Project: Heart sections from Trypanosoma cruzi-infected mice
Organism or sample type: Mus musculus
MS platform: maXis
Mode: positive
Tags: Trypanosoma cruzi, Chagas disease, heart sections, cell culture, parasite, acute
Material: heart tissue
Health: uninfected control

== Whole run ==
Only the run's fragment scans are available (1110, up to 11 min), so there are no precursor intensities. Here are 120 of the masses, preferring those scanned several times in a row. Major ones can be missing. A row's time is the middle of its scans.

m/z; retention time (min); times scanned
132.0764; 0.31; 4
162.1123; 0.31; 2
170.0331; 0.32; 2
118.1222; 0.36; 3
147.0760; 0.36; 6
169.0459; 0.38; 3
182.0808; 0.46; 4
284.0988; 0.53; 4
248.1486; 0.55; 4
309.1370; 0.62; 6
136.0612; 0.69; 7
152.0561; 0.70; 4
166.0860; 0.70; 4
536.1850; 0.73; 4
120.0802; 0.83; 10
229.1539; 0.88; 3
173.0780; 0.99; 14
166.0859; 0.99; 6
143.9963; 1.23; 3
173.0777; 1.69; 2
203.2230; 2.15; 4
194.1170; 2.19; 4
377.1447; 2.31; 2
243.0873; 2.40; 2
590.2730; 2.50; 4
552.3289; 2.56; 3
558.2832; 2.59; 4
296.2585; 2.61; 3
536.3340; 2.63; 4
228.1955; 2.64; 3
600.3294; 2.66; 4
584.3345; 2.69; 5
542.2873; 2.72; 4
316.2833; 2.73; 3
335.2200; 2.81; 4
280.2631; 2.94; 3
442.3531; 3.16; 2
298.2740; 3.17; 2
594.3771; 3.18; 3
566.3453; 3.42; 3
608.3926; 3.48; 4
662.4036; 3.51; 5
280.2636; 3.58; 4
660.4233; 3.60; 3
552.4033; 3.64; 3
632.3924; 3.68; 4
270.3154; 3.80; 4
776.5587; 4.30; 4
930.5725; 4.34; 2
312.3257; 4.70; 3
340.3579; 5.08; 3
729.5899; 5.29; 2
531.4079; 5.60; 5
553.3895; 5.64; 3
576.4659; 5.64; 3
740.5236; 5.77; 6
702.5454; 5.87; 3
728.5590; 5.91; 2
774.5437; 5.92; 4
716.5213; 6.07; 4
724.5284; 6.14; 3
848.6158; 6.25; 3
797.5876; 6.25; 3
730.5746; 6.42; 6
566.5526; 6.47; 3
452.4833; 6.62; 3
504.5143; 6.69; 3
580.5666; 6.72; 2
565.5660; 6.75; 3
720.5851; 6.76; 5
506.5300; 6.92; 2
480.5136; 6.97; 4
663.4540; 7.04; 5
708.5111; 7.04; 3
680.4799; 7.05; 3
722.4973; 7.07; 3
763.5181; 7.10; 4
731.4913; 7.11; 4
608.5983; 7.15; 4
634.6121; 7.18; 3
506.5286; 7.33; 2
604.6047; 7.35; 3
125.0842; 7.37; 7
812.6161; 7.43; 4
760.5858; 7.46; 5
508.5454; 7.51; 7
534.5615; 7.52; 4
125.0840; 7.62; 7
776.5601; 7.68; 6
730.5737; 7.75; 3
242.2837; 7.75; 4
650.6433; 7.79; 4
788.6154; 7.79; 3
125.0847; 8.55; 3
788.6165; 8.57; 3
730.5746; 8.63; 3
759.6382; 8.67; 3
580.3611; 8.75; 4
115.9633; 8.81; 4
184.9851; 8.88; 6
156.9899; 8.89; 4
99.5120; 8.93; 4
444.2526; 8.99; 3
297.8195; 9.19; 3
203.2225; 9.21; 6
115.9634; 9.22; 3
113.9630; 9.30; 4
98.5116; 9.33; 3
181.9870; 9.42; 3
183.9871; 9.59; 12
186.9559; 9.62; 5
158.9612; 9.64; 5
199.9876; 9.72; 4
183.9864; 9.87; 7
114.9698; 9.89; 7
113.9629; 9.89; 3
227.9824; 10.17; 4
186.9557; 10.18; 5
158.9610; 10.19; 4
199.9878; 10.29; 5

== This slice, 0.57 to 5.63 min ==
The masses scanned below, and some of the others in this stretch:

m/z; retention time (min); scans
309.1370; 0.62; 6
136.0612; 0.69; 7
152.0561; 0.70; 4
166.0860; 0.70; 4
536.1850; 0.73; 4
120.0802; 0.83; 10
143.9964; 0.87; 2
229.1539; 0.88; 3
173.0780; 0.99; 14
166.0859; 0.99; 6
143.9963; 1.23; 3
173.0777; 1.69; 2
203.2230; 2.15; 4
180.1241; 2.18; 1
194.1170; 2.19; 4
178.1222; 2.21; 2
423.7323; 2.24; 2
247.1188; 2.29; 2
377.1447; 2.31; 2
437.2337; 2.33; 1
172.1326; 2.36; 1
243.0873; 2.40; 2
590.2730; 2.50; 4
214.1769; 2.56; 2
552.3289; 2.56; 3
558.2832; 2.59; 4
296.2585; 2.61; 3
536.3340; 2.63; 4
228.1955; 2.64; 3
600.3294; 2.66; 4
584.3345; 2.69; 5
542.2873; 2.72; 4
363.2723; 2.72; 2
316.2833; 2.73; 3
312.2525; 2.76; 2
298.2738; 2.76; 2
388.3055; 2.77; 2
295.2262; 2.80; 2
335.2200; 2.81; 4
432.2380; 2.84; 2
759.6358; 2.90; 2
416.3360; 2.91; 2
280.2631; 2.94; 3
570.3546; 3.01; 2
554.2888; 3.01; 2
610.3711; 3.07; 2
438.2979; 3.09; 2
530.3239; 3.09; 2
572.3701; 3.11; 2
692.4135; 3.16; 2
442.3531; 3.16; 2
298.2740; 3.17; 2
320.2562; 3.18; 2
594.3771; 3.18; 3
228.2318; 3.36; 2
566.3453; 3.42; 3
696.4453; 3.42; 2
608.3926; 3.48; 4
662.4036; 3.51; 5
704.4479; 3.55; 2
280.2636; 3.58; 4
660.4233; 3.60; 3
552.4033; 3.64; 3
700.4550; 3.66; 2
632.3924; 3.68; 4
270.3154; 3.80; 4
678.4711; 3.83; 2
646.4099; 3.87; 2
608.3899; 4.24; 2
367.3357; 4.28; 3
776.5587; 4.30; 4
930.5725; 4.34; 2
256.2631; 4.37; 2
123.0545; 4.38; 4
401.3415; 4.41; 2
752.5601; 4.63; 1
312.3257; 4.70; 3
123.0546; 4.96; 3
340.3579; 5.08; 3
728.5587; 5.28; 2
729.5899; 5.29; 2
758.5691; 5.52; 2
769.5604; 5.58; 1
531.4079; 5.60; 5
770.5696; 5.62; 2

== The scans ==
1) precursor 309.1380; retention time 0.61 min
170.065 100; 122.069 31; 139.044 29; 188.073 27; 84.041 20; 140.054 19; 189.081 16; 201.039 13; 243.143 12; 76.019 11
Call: Composition C14H21N4O2S+; not identified further. A better scan would help confirm this.

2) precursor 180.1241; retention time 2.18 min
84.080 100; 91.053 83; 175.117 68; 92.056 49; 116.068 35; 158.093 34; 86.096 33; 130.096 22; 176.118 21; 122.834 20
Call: Tentative composition C8H14N5+. Much of the strong signal is not assigned to this ion.

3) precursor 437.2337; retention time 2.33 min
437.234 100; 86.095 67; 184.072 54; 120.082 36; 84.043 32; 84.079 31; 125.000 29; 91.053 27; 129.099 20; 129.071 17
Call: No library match. Formula: undetermined. Fragments with one fitting formula: 91.053 C7H7+, 84.043 C4H6NO+. Commonly read as 91.053 (benzyl or tropylium), 84.043 (glutamate or glutamine fragment), though other structures fit.

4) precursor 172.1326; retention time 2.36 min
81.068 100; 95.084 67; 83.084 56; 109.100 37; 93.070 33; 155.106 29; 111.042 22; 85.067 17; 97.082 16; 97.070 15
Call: Composition C9H18NO2+; not identified further. Much of the strong signal is not assigned to this ion.

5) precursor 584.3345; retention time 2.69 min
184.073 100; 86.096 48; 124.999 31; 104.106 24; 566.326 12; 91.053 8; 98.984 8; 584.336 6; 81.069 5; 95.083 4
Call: Tentative composition C30H51NO8P+.

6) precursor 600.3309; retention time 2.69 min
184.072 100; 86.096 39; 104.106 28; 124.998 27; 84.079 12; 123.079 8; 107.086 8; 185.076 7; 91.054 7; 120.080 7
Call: Composition C30H51NO9P+; not identified further. Class: Glycerophospholipids. A better scan would help confirm this.
Peak formulas, by exact mass:
- 84.079 = C5H10N+
- 86.096 = C5H12N+
- 91.054 = C7H7+
- 104.106 = C5H14NO+
- 120.080 = C8H10N+
- 123.079 = C8H11O+

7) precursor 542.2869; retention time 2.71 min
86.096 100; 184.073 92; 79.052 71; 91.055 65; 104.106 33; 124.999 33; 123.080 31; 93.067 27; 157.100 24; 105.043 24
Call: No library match. Formula: undetermined. Fragments with one fitting formula: 157.100 C12H13+, 123.080 C8H11O+, 104.106 C5H14NO+, 86.096 C5H12N+. Commonly read as 104.106 (choline), though other structures fit.

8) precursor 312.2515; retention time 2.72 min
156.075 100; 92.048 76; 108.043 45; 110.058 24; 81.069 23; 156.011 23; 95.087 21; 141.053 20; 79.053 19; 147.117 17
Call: Tentative composition C18H34NO3+. A better scan would help confirm this.

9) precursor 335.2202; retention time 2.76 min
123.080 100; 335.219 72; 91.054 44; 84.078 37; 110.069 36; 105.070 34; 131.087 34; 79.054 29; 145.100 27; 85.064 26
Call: Tentative composition C20H31O4+.

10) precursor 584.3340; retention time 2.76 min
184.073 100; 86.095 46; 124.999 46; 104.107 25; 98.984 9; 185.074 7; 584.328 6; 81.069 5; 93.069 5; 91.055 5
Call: A weak lead: LPC 22:6;O, C30H50NO8P, [M+H]+.
Peak formulas, by exact mass:
- 81.069 = C6H9+
- 86.095 = C5H12N+
- 93.069 = C7H9+
- 98.984 = H4O4P+
- 104.107 = C5H14NO+
- 584.328 = C30H51NO8P+ (precursor)

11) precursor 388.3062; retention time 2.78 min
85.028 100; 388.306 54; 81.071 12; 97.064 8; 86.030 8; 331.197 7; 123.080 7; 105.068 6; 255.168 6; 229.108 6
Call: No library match. Tentative formulas, best first: C21H42NO5+ 0.27. Fragments with one fitting formula: 123.080 C8H11O+, 97.064 C6H9O+, 85.028 C4H5O2+.

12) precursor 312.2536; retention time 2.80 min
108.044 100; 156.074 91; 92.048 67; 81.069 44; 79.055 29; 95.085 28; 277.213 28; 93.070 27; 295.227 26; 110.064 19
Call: Composition C18H34NO3+; not identified further. A better scan would help confirm this.
Peak formulas, by exact mass:
- 79.055 = C6H7+
- 81.069 = C6H9+
- 93.070 = C7H9+
- 95.085 = C7H11+
- 277.213 = C18H29O2+ loss of H2O + NH3

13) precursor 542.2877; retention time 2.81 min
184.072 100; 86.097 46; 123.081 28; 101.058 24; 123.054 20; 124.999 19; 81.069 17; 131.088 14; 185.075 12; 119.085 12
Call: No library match. Formula: undetermined. Fragments with one fitting formula: 119.085 C9H11+, 86.097 C5H12N+, 81.069 C6H9+.

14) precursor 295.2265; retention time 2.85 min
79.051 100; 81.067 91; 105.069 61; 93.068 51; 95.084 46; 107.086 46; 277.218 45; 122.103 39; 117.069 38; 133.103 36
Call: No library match. Formula: undetermined. Fragments with one fitting formula: 105.069 C8H9+.

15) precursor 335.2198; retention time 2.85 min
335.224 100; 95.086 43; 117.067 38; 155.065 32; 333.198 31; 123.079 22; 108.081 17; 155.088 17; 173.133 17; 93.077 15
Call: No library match. Formula: undetermined.

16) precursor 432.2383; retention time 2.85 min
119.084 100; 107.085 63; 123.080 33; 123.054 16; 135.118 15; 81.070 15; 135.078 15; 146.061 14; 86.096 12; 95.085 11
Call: Composition C24H34NO6+; not identified further. A better scan would help confirm this.
Peak formulas, by exact mass:
- 86.096 = C5H12N+
- 95.085 = C7H11+
- 107.085 = C8H11+
- 119.084 = C9H11+
- 123.080 = C8H11O+

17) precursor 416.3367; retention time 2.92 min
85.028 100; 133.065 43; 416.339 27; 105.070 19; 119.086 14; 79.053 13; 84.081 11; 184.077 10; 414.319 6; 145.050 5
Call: Likely formula C23H45NO5 ([M+H]+, ion C23H46NO5+). A better scan would help confirm this.
Peak formulas, by exact mass:
- 79.053 = C6H7+
- 84.081 = C5H10N+
- 85.028 = C4H5O2+
- 119.086 = C9H11+
- 416.339 = C23H46NO5+ (precursor)

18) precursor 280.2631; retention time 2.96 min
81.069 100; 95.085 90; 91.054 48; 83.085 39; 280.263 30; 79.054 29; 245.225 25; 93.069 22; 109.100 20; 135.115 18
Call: Composition C18H34NO+; not identified further.
Peak formulas, by exact mass:
- 79.054 = C6H7+
- 81.069 = C6H9+ loss of C12H25NO
- 83.085 = C6H11+ loss of C12H23NO
- 91.054 = C7H7+
- 93.069 = C7H9+ loss of C11H25NO
- 95.085 = C7H11+ loss of C11H23NO
- 109.100 = C8H13+ loss of C10H21NO
- 245.225 = C18H29+ loss of H2O + NH3
- 280.263 = C18H34NO+ (precursor)

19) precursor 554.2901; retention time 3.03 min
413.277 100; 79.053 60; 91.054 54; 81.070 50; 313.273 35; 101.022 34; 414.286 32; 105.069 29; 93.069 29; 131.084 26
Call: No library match. Formula: undetermined. Fragments with one fitting formula: 131.084 C10H11+, 105.069 C8H9+, 101.022 C4H5O3+, 93.069 C7H9+, 91.054 C7H7+, 81.070 C6H9+, 79.053 C6H7+. Commonly read as 91.054 (benzyl or tropylium), though other structures fit.

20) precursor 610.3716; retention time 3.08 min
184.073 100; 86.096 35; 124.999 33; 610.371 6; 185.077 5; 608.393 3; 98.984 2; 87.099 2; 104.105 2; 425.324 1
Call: A weak lead: PC 21:1;O2, C29H56NO10P, [M+H]+.
Peak formulas, by exact mass:
- 86.096 = C5H12N+
- 610.371 = C29H57NO10P+ (precursor)

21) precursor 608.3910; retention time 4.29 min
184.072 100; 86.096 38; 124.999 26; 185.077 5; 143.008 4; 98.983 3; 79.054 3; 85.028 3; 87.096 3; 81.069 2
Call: A weak lead: PC 22:1;O, C30H58NO9P, [M+H]+.
Peak formulas, by exact mass:
- 86.096 = C5H12N+

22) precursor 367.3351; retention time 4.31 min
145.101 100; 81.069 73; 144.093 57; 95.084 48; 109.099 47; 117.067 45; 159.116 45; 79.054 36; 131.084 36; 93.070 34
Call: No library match. Formula: undetermined. Fragments with one fitting formula: 159.116 C12H15+, 145.101 C11H13+, 95.084 C7H11+, 93.070 C7H9+, 81.069 C6H9+, 79.054 C6H7+.

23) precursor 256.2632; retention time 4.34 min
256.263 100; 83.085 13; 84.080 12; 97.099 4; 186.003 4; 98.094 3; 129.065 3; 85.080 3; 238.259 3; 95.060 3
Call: Composition C16H34NO+; not identified further. A better scan would help confirm this.

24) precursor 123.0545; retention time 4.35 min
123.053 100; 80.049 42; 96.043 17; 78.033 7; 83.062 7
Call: Likely Nicotinamide, NC(=O)c1cccnc1 (C6H6N2O, [M+H]+). Class: Pyridines and derivatives.
Peak formulas, by exact mass:
- 78.033 = C5H4N+ loss of CH3NO
- 80.049 = C5H6N+ loss of HNCO
- 123.053 = C6H7N2O+ (precursor)
Possible structures for C6H6N2O [M+H]+ (probability):
- Nicotinamide, NC(=O)c1cccnc1 (89%)
- not listed (11%)

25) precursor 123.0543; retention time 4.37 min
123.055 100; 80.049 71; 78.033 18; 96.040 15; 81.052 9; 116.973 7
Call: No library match. Formula: undetermined. Losses from the precursor: CH3NO to 78.033. Fragments with one fitting formula: 80.049 C5H6N+, 78.033 C5H4N+.

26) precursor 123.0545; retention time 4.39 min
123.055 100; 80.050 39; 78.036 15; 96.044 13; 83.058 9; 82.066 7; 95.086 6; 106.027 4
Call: Likely Nicotinamide, NC(=O)c1cccnc1 (C6H6N2O, [M+H]+). Class: Pyridines and derivatives. A better scan would help confirm this.
Peak formulas, by exact mass:
- 80.050 = C5H6N+ loss of HNCO
- 96.044 = C5H6NO+ loss of HCN
- 106.027 = C6H4NO+ loss of NH3
- 123.055 = C6H7N2O+ (precursor)
Possible structures for C6H6N2O [M+H]+ (probability):
- Nicotinamide, NC(=O)c1cccnc1 (79%)
- not listed (21%)

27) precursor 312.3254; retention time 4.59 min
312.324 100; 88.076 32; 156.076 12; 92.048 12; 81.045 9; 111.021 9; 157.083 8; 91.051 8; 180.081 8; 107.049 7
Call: Tentative composition C20H42NO+. A better scan would help confirm this.

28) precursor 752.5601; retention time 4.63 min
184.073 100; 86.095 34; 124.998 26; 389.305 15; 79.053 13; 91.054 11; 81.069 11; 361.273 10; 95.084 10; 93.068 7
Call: Tentative composition C43H79NO7P+. Class: Glycerophospholipids. A better scan would help confirm this.
Peak formulas, by exact mass:
- 79.053 = C6H7+
- 81.069 = C6H9+
- 86.095 = C5H12N+
- 91.054 = C7H7+
- 93.068 = C7H9+
- 95.084 = C7H11+
- 361.273 = C23H37O3+
- 389.305 = C28H39N+•

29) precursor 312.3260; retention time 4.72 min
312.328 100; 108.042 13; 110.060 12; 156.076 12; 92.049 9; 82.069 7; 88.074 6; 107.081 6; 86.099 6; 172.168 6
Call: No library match. Formula: undetermined. Fragments with one fitting formula: 110.060 C6H8NO+, 107.081 C3H11N2O2+, 92.049 C6H6N+.

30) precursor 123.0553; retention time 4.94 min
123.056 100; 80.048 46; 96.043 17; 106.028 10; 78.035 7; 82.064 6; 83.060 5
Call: Likely Nicotinamide, NC(=O)c1cccnc1 (C6H6N2O, [M+H]+). Class: Pyridines and derivatives.
Peak formulas, by exact mass:
- 80.048 = C5H6N+ loss of HNCO
- 96.043 = C5H6NO+ loss of HCN
- 106.028 = C6H4NO+ loss of NH3
- 123.056 = C6H7N2O+ (precursor)
Possible structures for C6H6N2O [M+H]+ (probability):
- Nicotinamide, NC(=O)c1cccnc1 (88%)
- not listed (12%)

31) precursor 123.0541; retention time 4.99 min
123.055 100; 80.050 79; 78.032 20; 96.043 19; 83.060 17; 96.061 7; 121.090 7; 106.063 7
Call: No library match. Formula: undetermined. Losses from the precursor: HCN to 96.043, CH3NO to 78.032. Fragments with one fitting formula: 83.060 C4H7N2+.

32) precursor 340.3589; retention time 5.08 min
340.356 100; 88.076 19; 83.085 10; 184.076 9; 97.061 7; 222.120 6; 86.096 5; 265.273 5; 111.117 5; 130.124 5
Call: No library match. Formula: undetermined. Fragments with one fitting formula: 86.096 C5H12N+, 83.085 C6H11+.

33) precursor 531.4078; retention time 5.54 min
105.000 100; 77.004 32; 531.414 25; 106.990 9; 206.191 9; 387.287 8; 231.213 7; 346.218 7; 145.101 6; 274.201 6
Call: Likely formula C30H58O5S ([M+H]+, ion C30H59O5S+). A better scan would help confirm this.
Peak formulas, by exact mass:
- 105.000 = C3H5O2S+
- 231.213 = C14H31S+
Possible structures for C30H58O5S [M+H]+ (probability):
- Didodecyl 3,3'-sulphinylbispropionate, CCCCCCCCCCCCOC(=O)CC[S+]([O-])CCC(=O)OCCCCCCCCCCCC (19%)
- CCCCCCCCCCCCOC(=O)CCSCC(O)C(=O)OCCCCCCCCCCCC (4%)
- not listed (77%)

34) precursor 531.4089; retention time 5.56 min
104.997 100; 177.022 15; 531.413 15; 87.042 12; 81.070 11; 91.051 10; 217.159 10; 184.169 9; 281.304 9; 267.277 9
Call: Likely formula C30H58O5S ([M+H]+, ion C30H59O5S+). A better scan would help confirm this.
Peak formulas, by exact mass:
- 81.070 = C6H9+
Possible structures for C30H58O5S [M+H]+ (probability):
- Didodecyl 3,3'-sulphinylbispropionate, CCCCCCCCCCCCOC(=O)CC[S+]([O-])CCC(=O)OCCCCCCCCCCCC (19%)
- CCCCCCCCCCCCOC(=O)CCSCC(O)C(=O)OCCCCCCCCCCCC (4%)
- not listed (77%)

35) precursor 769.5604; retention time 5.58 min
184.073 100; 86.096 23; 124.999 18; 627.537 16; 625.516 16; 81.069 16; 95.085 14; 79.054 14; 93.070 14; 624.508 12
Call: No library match. Formula: undetermined. Fragments with one fitting formula: 95.085 C7H11+, 86.096 C5H12N+, 81.069 C6H9+, 79.054 C6H7+.

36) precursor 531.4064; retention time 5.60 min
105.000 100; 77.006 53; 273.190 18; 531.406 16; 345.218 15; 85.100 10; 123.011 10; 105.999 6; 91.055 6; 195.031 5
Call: Likely formula C30H58O5S ([M+H]+, ion C30H59O5S+). A better scan would help confirm this.
Peak formulas, by exact mass:
- 77.006 = C2H5OS+
- 85.100 = C6H13+
- 105.000 = C3H5O2S+
- 123.011 = C3H7O3S+
- 195.031 = C6H11O5S+
- 531.406 = C30H59O5S+ (precursor)
Possible structures for C30H58O5S [M+H]+ (probability):
- Didodecyl 3,3'-sulphinylbispropionate, CCCCCCCCCCCCOC(=O)CC[S+]([O-])CCC(=O)OCCCCCCCCCCCC (19%)
- CCCCCCCCCCCCOC(=O)CCSCC(O)C(=O)OCCCCCCCCCCCC (4%)
- not listed (77%)

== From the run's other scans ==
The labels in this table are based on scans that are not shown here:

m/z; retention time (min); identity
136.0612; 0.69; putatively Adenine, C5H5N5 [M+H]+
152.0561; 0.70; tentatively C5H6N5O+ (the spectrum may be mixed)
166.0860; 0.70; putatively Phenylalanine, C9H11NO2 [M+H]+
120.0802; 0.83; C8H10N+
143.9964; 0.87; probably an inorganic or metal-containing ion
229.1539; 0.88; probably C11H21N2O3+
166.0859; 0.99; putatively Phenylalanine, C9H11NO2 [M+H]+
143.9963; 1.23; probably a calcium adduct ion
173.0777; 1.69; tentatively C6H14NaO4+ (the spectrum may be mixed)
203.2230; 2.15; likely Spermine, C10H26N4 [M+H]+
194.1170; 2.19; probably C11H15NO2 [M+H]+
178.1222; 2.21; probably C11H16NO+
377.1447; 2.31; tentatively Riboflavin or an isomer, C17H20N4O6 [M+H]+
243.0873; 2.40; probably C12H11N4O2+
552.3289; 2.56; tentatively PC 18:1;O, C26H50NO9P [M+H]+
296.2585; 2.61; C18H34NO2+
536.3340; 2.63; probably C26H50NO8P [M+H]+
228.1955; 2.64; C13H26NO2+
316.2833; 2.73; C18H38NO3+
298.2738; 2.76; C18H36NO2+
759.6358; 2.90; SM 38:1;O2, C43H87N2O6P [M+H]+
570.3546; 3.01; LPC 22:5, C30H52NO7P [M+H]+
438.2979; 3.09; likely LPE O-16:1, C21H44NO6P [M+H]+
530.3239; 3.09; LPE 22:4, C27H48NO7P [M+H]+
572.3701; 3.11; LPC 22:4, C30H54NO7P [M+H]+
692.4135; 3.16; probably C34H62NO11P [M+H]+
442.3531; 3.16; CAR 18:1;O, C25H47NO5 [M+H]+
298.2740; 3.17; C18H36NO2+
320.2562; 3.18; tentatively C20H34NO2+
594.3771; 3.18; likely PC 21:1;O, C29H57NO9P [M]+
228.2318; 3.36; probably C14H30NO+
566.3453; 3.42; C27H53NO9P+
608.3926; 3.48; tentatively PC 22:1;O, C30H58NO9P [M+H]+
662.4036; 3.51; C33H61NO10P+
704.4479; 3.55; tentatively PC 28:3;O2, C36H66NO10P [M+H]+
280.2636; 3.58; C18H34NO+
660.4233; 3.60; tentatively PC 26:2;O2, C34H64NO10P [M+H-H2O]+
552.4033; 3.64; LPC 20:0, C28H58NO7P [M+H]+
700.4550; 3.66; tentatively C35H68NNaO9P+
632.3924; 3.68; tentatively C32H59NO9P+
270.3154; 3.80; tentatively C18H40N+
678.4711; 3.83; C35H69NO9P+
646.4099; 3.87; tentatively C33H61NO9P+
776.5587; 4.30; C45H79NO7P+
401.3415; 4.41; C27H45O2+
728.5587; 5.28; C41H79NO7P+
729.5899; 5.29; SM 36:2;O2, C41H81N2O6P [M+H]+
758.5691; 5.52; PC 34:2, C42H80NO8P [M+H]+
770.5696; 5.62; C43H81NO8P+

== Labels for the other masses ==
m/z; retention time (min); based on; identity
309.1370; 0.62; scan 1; probably C14H21N4O2S+
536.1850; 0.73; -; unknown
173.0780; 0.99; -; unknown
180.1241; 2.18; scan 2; tentatively C8H14N5+ (the spectrum may be mixed)
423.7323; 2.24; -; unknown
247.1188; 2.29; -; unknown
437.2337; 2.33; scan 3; unknown
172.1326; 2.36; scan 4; probably C9H18NO2+ (the spectrum may be mixed)
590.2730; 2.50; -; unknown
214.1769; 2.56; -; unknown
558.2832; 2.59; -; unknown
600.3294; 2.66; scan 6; probably C30H51NO9P+
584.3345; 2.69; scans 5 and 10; tentatively LPC 22:6;O, C30H50NO8P [M+H]+
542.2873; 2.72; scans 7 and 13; unknown
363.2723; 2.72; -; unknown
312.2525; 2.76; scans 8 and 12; tentatively C18H34NO3+
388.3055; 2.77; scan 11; unknown
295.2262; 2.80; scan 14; unknown
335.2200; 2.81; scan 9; tentatively C20H31O4+
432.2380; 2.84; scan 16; probably C24H34NO6+
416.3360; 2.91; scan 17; probably C23H45NO5 [M+H]+
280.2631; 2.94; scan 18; C18H34NO+
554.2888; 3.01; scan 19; unknown
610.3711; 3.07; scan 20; tentatively PC 21:1;O2, C29H56NO10P [M+H]+
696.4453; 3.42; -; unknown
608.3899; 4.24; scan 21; tentatively PC 22:1;O, C30H58NO9P [M+H]+
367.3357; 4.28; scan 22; unknown
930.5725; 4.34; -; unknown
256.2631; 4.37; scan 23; probably C16H34NO+
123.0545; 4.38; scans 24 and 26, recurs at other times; likely Nicotinamide, C6H6N2O [M+H]+ (perhaps background, or a peak's tail)
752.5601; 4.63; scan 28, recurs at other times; tentatively C43H79NO7P+ (perhaps background, or a peak's tail)
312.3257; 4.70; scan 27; tentatively C20H42NO+
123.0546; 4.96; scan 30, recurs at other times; likely Nicotinamide, C6H6N2O [M+H]+ (perhaps background, or a peak's tail)
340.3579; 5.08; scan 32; unknown
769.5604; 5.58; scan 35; unknown
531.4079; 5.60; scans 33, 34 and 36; probably C30H58O5S [M+H]+